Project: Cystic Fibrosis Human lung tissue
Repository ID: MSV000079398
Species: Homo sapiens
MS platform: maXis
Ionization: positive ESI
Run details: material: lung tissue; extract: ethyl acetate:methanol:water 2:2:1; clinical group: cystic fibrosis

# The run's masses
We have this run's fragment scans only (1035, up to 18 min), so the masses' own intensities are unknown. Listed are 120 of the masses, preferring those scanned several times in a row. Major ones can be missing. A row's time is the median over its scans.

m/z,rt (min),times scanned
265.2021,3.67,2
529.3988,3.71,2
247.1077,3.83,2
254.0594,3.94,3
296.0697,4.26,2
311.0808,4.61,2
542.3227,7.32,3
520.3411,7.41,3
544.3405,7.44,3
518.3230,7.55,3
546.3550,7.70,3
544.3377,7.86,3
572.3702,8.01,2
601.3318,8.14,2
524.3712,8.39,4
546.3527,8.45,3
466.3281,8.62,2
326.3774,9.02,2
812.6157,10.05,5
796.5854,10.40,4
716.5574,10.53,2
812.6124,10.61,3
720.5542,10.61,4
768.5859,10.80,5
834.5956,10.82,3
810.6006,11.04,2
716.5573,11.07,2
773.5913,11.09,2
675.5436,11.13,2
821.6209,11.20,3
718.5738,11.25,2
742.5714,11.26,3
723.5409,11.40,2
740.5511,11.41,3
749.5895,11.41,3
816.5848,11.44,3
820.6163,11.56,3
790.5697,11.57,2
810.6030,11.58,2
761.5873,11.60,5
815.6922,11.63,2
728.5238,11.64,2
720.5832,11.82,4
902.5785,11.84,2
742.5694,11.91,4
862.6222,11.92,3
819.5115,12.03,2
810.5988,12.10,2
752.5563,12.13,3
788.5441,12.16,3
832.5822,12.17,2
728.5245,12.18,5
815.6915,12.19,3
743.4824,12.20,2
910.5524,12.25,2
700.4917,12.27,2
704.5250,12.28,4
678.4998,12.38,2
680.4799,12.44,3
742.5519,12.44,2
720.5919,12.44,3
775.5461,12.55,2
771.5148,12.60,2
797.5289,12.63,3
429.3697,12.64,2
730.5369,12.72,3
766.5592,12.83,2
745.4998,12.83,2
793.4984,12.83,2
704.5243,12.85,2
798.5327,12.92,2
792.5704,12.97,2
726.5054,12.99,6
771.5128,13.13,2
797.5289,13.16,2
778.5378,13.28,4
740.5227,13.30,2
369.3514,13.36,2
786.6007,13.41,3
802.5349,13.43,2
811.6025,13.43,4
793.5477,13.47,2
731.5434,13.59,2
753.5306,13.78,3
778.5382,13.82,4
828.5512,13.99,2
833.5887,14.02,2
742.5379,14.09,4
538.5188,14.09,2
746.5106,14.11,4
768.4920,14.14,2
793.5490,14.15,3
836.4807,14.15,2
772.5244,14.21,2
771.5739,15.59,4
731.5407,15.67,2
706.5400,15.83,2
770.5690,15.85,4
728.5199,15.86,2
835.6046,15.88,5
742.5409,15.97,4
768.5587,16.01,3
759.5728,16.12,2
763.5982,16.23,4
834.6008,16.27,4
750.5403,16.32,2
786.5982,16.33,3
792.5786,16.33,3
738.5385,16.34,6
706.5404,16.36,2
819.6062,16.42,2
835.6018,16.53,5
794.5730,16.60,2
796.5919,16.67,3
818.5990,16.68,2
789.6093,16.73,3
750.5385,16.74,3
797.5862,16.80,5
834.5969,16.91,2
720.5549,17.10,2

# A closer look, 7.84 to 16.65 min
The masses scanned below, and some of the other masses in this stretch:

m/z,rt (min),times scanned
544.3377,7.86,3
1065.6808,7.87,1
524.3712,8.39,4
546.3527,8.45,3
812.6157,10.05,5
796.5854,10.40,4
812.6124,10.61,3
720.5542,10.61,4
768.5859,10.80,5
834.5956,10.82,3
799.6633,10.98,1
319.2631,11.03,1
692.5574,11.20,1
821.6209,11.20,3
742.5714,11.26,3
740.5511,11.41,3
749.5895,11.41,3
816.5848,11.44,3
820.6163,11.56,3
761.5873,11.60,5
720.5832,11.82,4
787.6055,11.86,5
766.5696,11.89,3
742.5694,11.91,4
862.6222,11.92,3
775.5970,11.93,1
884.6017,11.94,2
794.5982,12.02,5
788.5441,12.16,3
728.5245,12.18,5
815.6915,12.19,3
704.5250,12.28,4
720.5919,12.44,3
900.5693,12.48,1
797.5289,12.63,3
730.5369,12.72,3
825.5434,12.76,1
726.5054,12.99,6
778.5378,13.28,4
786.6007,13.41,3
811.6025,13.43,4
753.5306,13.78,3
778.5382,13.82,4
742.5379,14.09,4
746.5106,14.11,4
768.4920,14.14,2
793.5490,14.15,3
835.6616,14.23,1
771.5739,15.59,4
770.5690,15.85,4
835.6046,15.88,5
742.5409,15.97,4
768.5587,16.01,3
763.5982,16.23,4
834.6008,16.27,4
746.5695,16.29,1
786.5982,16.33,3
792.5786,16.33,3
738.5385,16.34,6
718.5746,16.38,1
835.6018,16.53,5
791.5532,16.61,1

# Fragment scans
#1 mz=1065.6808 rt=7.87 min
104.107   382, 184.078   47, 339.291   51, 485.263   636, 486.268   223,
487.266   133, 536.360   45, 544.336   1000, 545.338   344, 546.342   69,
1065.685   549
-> Ion formula C52H104N2NaO14P2+; adduct and structure open.

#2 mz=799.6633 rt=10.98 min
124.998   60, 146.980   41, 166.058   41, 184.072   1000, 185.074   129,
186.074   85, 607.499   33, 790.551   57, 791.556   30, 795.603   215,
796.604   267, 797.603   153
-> Likely the lipid SM 41:2;O2 (C46H91N2O6P, [M+H]+). (p = 0.74)

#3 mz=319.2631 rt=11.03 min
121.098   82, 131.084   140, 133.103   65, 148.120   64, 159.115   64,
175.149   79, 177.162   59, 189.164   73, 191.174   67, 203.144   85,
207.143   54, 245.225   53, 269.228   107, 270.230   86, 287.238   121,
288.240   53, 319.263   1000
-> Tentative composition C21H35O2+. (p = 0.77).
Peak formulas, by exact mass:
- m/z 319.263 C21H35O2+ (precursor)
- m/z 287.238 C20H31O+ (loss of CH4O)
- m/z 269.228 C20H29+
- m/z 245.225 C18H29+ (loss of C3H6O2)
- m/z 203.144 C14H19O+ (loss of C7H16O)
- m/z 189.164 C14H21+ (loss of C7H14O2)
- m/z 177.162 C13H21+ (loss of C8H14O2)
- m/z 131.084 C10H11+ (loss of C11H24O2)

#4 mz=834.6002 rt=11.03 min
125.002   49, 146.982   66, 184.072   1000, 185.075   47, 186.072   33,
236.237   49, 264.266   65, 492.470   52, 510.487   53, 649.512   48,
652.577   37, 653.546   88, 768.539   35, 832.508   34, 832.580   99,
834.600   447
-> [M+H]+ of PC 40:6, C48H84NO8P. This scan alone may not settle the call. (p = 0.90).
Peak formulas, by exact mass:
- m/z 834.600 C48H85NO8P+ (precursor)
- m/z 510.487 C32H64NO3+
- m/z 264.266 C18H34N+
- m/z 236.237 C16H30N+

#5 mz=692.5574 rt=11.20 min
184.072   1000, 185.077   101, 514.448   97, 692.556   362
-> Likely the lipid PC O-30:0 (C38H78NO7P, [M+H]+). (p = 0.81)

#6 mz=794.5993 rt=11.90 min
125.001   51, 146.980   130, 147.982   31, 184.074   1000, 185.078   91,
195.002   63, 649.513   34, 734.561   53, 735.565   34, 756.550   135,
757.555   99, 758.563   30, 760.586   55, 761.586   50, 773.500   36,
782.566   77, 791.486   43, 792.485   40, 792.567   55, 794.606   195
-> Likely the lipid PC O-38:5 (C46H84NO7P, [M+H]+). This scan alone may not settle the call. (p = 0.75)

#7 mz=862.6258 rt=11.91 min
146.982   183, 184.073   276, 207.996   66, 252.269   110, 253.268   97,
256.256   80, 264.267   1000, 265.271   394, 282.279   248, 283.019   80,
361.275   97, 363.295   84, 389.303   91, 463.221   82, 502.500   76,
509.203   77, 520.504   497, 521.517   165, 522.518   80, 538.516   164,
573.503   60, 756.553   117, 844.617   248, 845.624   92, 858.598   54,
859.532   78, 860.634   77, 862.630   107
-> Tentatively the lipid Hex2Cer 34:1;O2 (C46H87NO13, [M+H]+). (p = 0.65).
Peak formulas, by exact mass:
- m/z 862.630 C46H88NO13+ (precursor)
- m/z 844.617 C46H86NO12+ (loss of H2O)
- m/z 573.503 C34H69O6+
- m/z 538.516 C34H68NO3+
- m/z 520.504 C34H66NO2+
- m/z 502.500 C34H64NO+
- m/z 389.303 C25H41O3+
- m/z 361.275 C23H37O3+
- m/z 282.279 C18H36NO+
- m/z 264.267 C18H34N+
- m/z 252.269 C17H34N+

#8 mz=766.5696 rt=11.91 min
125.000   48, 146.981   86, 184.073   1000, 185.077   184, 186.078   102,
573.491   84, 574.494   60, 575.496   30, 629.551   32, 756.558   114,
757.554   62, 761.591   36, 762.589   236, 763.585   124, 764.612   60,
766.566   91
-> Ion formula C44H81NO7P+; adduct and structure open. (p = 0.96). Likely class: Glycerophospholipids. This scan alone may not settle the call.
Peak formulas, by exact mass:
- m/z 766.566 C44H81NO7P+ (precursor)
- m/z 574.494 C33H69NO4P+ (loss of C11H12O3)
- m/z 573.491 C37H65O4+ (loss of C7H16NO3P)

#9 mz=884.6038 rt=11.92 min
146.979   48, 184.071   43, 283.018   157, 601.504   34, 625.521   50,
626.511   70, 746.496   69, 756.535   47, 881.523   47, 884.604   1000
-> Comes out with scan 7, and together they fit one molecule, C46H87NO13, as [M+H]+ there and [M+Na]+ here. Likely the lipid Hex2Cer 34:1;O2 (C46H87NO13, [M+Na]+). This scan alone may not settle the call. (p = 0.72).
Peak formulas, by exact mass:
- m/z 884.604 C46H87NNaO13+ (precursor)
- m/z 746.496 C37H73NNaO12+ (loss of C9H14O)
- m/z 626.511 C38H69NNaO4+
- m/z 625.521 C39H70NaO4+
- m/z 601.504 C35H69O7+

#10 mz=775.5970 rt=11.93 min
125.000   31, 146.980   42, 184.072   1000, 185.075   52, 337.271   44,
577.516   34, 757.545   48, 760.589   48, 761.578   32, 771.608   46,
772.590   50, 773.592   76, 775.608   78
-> Tentatively the lipid PC 34:2 (C42H80NO8P, [M+NH4]+). This ion alone may not settle the call. (p = 0.55)

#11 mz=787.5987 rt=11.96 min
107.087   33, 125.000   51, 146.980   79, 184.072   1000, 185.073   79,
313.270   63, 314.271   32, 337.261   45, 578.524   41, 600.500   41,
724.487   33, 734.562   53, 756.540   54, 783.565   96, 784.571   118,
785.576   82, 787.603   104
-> Tentative composition C44H85NO8P+. The selected precursor is its M+1 isotope peak. (p = 0.82)

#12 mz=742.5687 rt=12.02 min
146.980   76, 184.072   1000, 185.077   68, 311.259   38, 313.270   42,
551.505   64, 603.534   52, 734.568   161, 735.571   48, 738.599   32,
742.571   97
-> Tentative composition C42H81NO7P+. This scan alone may not settle the call. (p = 0.54).
Peak formulas, by exact mass:
- m/z 742.571 C42H81NO7P+ (precursor)
- m/z 603.534 C39H71O4+ (loss of C3H10NO3P)
- m/z 551.505 C35H67O4+ (loss of C7H14NO3P)

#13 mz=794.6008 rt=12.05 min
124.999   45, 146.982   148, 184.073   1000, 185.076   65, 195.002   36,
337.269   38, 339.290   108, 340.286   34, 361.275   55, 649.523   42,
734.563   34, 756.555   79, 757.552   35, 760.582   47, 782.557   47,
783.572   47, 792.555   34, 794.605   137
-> Ion C46H85NO7P+, likely [M+H]+ of C46H84NO7P; structure open. (p = 0.80). Likely class: Glycerophospholipids.
Peak formulas, by exact mass:
- m/z 794.605 C46H85NO7P+ (precursor)
- m/z 649.523 C43H69O4+
- m/z 361.275 C23H37O3+
- m/z 339.290 C21H39O3+

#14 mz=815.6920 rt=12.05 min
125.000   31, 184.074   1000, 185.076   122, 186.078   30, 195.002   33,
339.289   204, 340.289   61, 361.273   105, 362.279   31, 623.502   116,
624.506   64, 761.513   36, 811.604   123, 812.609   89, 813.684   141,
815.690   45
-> Ion C47H96N2O6P+, likely [M+H]+ of C47H95N2O6P; structure open. This scan alone may not settle the call. (p = 0.83)

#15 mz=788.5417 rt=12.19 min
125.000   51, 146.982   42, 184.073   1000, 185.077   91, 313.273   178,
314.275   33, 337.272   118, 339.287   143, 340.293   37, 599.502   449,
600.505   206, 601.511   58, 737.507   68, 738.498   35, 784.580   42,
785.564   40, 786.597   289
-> Tentative composition C42H79NO10P+. (p = 0.87). Likely class: Glycerophospholipids.
Peak formulas, by exact mass:
- m/z 599.502 C39H67O4+
- m/z 339.287 C21H39O3+
- m/z 337.272 C21H37O3+
- m/z 313.273 C19H37O3+

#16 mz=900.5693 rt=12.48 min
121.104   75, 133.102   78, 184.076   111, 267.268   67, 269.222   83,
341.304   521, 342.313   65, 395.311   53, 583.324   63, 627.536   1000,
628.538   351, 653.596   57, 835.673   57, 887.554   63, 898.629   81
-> Tentative composition C49H84NNaO10P+. This ion alone may not settle the call. (p = 0.75).
Peak formulas, by exact mass:
- m/z 395.311 C22H44NaO4+
- m/z 341.304 C21H41O3+
- m/z 267.268 C18H35O+
- m/z 133.102 C10H13+

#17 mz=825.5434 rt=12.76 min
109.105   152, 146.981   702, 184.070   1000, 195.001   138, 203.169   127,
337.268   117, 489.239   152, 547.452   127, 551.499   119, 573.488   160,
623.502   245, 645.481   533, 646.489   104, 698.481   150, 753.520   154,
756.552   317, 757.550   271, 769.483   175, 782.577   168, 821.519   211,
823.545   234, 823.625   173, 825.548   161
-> Mass differences fit C4H8 to 769.483, C6H12O6 to 645.481. Formula: undetermined. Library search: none.

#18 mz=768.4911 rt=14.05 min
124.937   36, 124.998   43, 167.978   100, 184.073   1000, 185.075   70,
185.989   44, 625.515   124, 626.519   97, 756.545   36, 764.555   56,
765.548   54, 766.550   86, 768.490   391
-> Tentative composition C40H76KNO8P+. This ion alone may not settle the call. (p = 0.55)

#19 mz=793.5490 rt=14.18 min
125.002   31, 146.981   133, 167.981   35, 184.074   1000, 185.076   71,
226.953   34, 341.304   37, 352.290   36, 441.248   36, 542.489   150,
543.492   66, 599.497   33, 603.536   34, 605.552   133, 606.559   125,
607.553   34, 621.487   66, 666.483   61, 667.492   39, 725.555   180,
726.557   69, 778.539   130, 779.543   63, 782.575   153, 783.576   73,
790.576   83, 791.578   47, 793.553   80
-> Tentative composition C44H78N2O8P+. This ion alone may not settle the call. (p = 0.68).
Peak formulas, by exact mass:
- m/z 793.553 C44H78N2O8P+ (precursor)
- m/z 666.483 C38H69NO6P+ (loss of C6H9NO2)
- m/z 606.559 C42H72NO+ (loss of C2H6NO7P)

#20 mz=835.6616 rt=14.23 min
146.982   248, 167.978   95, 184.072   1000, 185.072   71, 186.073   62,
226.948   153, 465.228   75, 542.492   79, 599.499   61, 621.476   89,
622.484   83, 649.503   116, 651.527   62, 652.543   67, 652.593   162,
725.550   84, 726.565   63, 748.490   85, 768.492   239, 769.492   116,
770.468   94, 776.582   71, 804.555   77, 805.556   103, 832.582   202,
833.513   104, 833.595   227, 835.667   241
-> Tentative composition C47H93N2NaO6P+. This ion alone may not settle the call. (p = 0.77).
Peak formulas, by exact mass:
- m/z 835.667 C47H93N2NaO6P+ (precursor)
- m/z 725.550 C39H79N2NaO6P+ (loss of C8H14)
- m/z 649.503 C36H71N2NaO4P+ (loss of C11H22O2)

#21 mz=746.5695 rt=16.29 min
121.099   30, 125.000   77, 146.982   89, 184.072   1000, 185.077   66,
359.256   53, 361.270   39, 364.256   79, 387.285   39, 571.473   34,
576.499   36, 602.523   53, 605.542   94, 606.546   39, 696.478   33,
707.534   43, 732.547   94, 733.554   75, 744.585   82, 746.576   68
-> Likely the lipid PC 33:1 (C41H80NO8P, [M+H]+). (p = 0.83).
Peak formulas, by exact mass:
- m/z 746.576 C41H81NO8P+ (precursor)
- m/z 732.547 C40H79NO8P+ (loss of CH2)
- m/z 602.523 C35H73NO4P+ (loss of C6H8O4)
- m/z 359.256 C23H35O3+

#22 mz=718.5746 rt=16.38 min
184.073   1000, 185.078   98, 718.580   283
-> Likely the lipid PC O-32:1 (C40H80NO7P, [M+H]+). (p = 0.89)

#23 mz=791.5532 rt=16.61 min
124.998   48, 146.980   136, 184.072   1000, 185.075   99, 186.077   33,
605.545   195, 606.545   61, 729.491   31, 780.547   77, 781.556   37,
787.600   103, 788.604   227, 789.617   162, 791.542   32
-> Tentatively the lipid PS 35:2 (C41H76NO10P, [M+NH4]+). (p = 0.56)

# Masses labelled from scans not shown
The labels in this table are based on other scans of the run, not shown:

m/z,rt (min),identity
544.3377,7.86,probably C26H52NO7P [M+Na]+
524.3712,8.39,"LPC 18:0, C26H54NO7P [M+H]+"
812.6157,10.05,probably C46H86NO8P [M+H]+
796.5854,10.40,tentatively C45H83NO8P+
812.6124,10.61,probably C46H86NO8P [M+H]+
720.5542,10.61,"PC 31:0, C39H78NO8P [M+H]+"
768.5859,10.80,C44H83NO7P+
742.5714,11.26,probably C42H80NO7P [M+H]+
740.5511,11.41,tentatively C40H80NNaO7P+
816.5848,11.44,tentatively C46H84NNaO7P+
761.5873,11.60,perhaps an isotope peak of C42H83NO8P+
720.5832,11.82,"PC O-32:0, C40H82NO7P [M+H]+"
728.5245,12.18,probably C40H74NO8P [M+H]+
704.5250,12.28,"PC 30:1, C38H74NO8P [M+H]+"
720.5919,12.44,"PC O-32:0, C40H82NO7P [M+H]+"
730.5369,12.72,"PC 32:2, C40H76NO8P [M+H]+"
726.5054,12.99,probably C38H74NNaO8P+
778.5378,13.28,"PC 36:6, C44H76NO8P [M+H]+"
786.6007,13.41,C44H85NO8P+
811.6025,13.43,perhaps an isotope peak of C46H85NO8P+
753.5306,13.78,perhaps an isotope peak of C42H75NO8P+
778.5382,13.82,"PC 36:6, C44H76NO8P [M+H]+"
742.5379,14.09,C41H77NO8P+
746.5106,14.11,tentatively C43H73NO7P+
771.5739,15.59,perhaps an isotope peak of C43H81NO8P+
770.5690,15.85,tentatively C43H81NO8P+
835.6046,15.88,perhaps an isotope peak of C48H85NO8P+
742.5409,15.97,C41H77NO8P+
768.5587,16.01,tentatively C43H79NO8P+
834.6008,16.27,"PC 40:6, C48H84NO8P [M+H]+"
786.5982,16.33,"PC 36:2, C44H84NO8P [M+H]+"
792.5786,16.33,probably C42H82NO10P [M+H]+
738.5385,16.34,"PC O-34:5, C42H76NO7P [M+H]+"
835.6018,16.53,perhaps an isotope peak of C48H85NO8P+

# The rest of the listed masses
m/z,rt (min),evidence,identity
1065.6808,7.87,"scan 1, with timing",probably [2M+Na]+ of the molecule that gives 544.3377 (C26H52NO7P)
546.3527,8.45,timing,probably [M+Na]+ of the molecule that gives 524.3712 (LPC 18:0)
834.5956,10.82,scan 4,"likely PC 40:6, C48H84NO8P [M+H]+"
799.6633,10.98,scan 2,"likely SM 41:2;O2, C46H91N2O6P [M+H]+"
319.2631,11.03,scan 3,tentatively C21H35O2+
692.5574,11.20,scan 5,"likely PC O-30:0, C38H78NO7P [M+H]+"
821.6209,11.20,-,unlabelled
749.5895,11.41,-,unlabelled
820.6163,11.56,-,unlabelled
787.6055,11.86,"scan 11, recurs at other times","perhaps an isotope peak of C44H85NO8P+ (perhaps background, or a peak's tail)"
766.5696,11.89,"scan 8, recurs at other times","probably C44H81NO7P+ (perhaps background, or a peak's tail)"
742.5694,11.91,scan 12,tentatively C42H81NO7P+
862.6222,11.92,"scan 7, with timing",probably [M+H]+ of the molecule that gives 884.6017 (likely Hex2Cer 34:1;O2)
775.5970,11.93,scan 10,"tentatively PC 34:2, C42H80NO8P [M+NH4]+"
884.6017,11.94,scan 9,"likely Hex2Cer 34:1;O2, C46H87NO13 [M+Na]+"
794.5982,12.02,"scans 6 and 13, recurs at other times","likely PC O-38:5, C46H84NO7P [M+H]+ (perhaps background, or a peak's tail)"
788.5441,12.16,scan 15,tentatively C42H79NO10P+
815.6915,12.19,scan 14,probably C47H95N2O6P [M+H]+
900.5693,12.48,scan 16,tentatively C49H84NNaO10P+
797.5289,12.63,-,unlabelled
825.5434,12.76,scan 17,unlabelled
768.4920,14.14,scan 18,tentatively C40H76KNO8P+
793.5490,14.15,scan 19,tentatively C44H78N2O8P+
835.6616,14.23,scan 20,tentatively C47H93N2NaO6P+
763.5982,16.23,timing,probably [M+NH4]+ of the molecule that gives 746.5695 (likely PC 33:1)
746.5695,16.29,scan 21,"likely PC 33:1, C41H80NO8P [M+H]+"
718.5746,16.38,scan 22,"likely PC O-32:1, C40H80NO7P [M+H]+"
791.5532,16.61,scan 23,"tentatively PS 35:2, C41H76NO10P [M+NH4]+"

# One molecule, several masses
- At 7.86 min, 2 masses probably come from one molecule, C26H52NO7P: 544.3377 [M+Na]+ and 1065.6808 [2M+Na]+.
- At 8.39 min, 2 masses probably come from one molecule, LPC 18:0 (C26H54NO7P): 524.3712 [M+H]+ and 546.3527 [M+Na]+.
- At 11.94 min, 2 masses probably come from one molecule, likely Hex2Cer 34:1;O2 (C46H87NO13): 884.6017 [M+Na]+ and 862.6222 [M+H]+.
- At 16.29 min, 2 masses probably come from one molecule, likely PC 33:1 (C41H80NO8P): 746.5695 [M+H]+ and 763.5982 [M+NH4]+.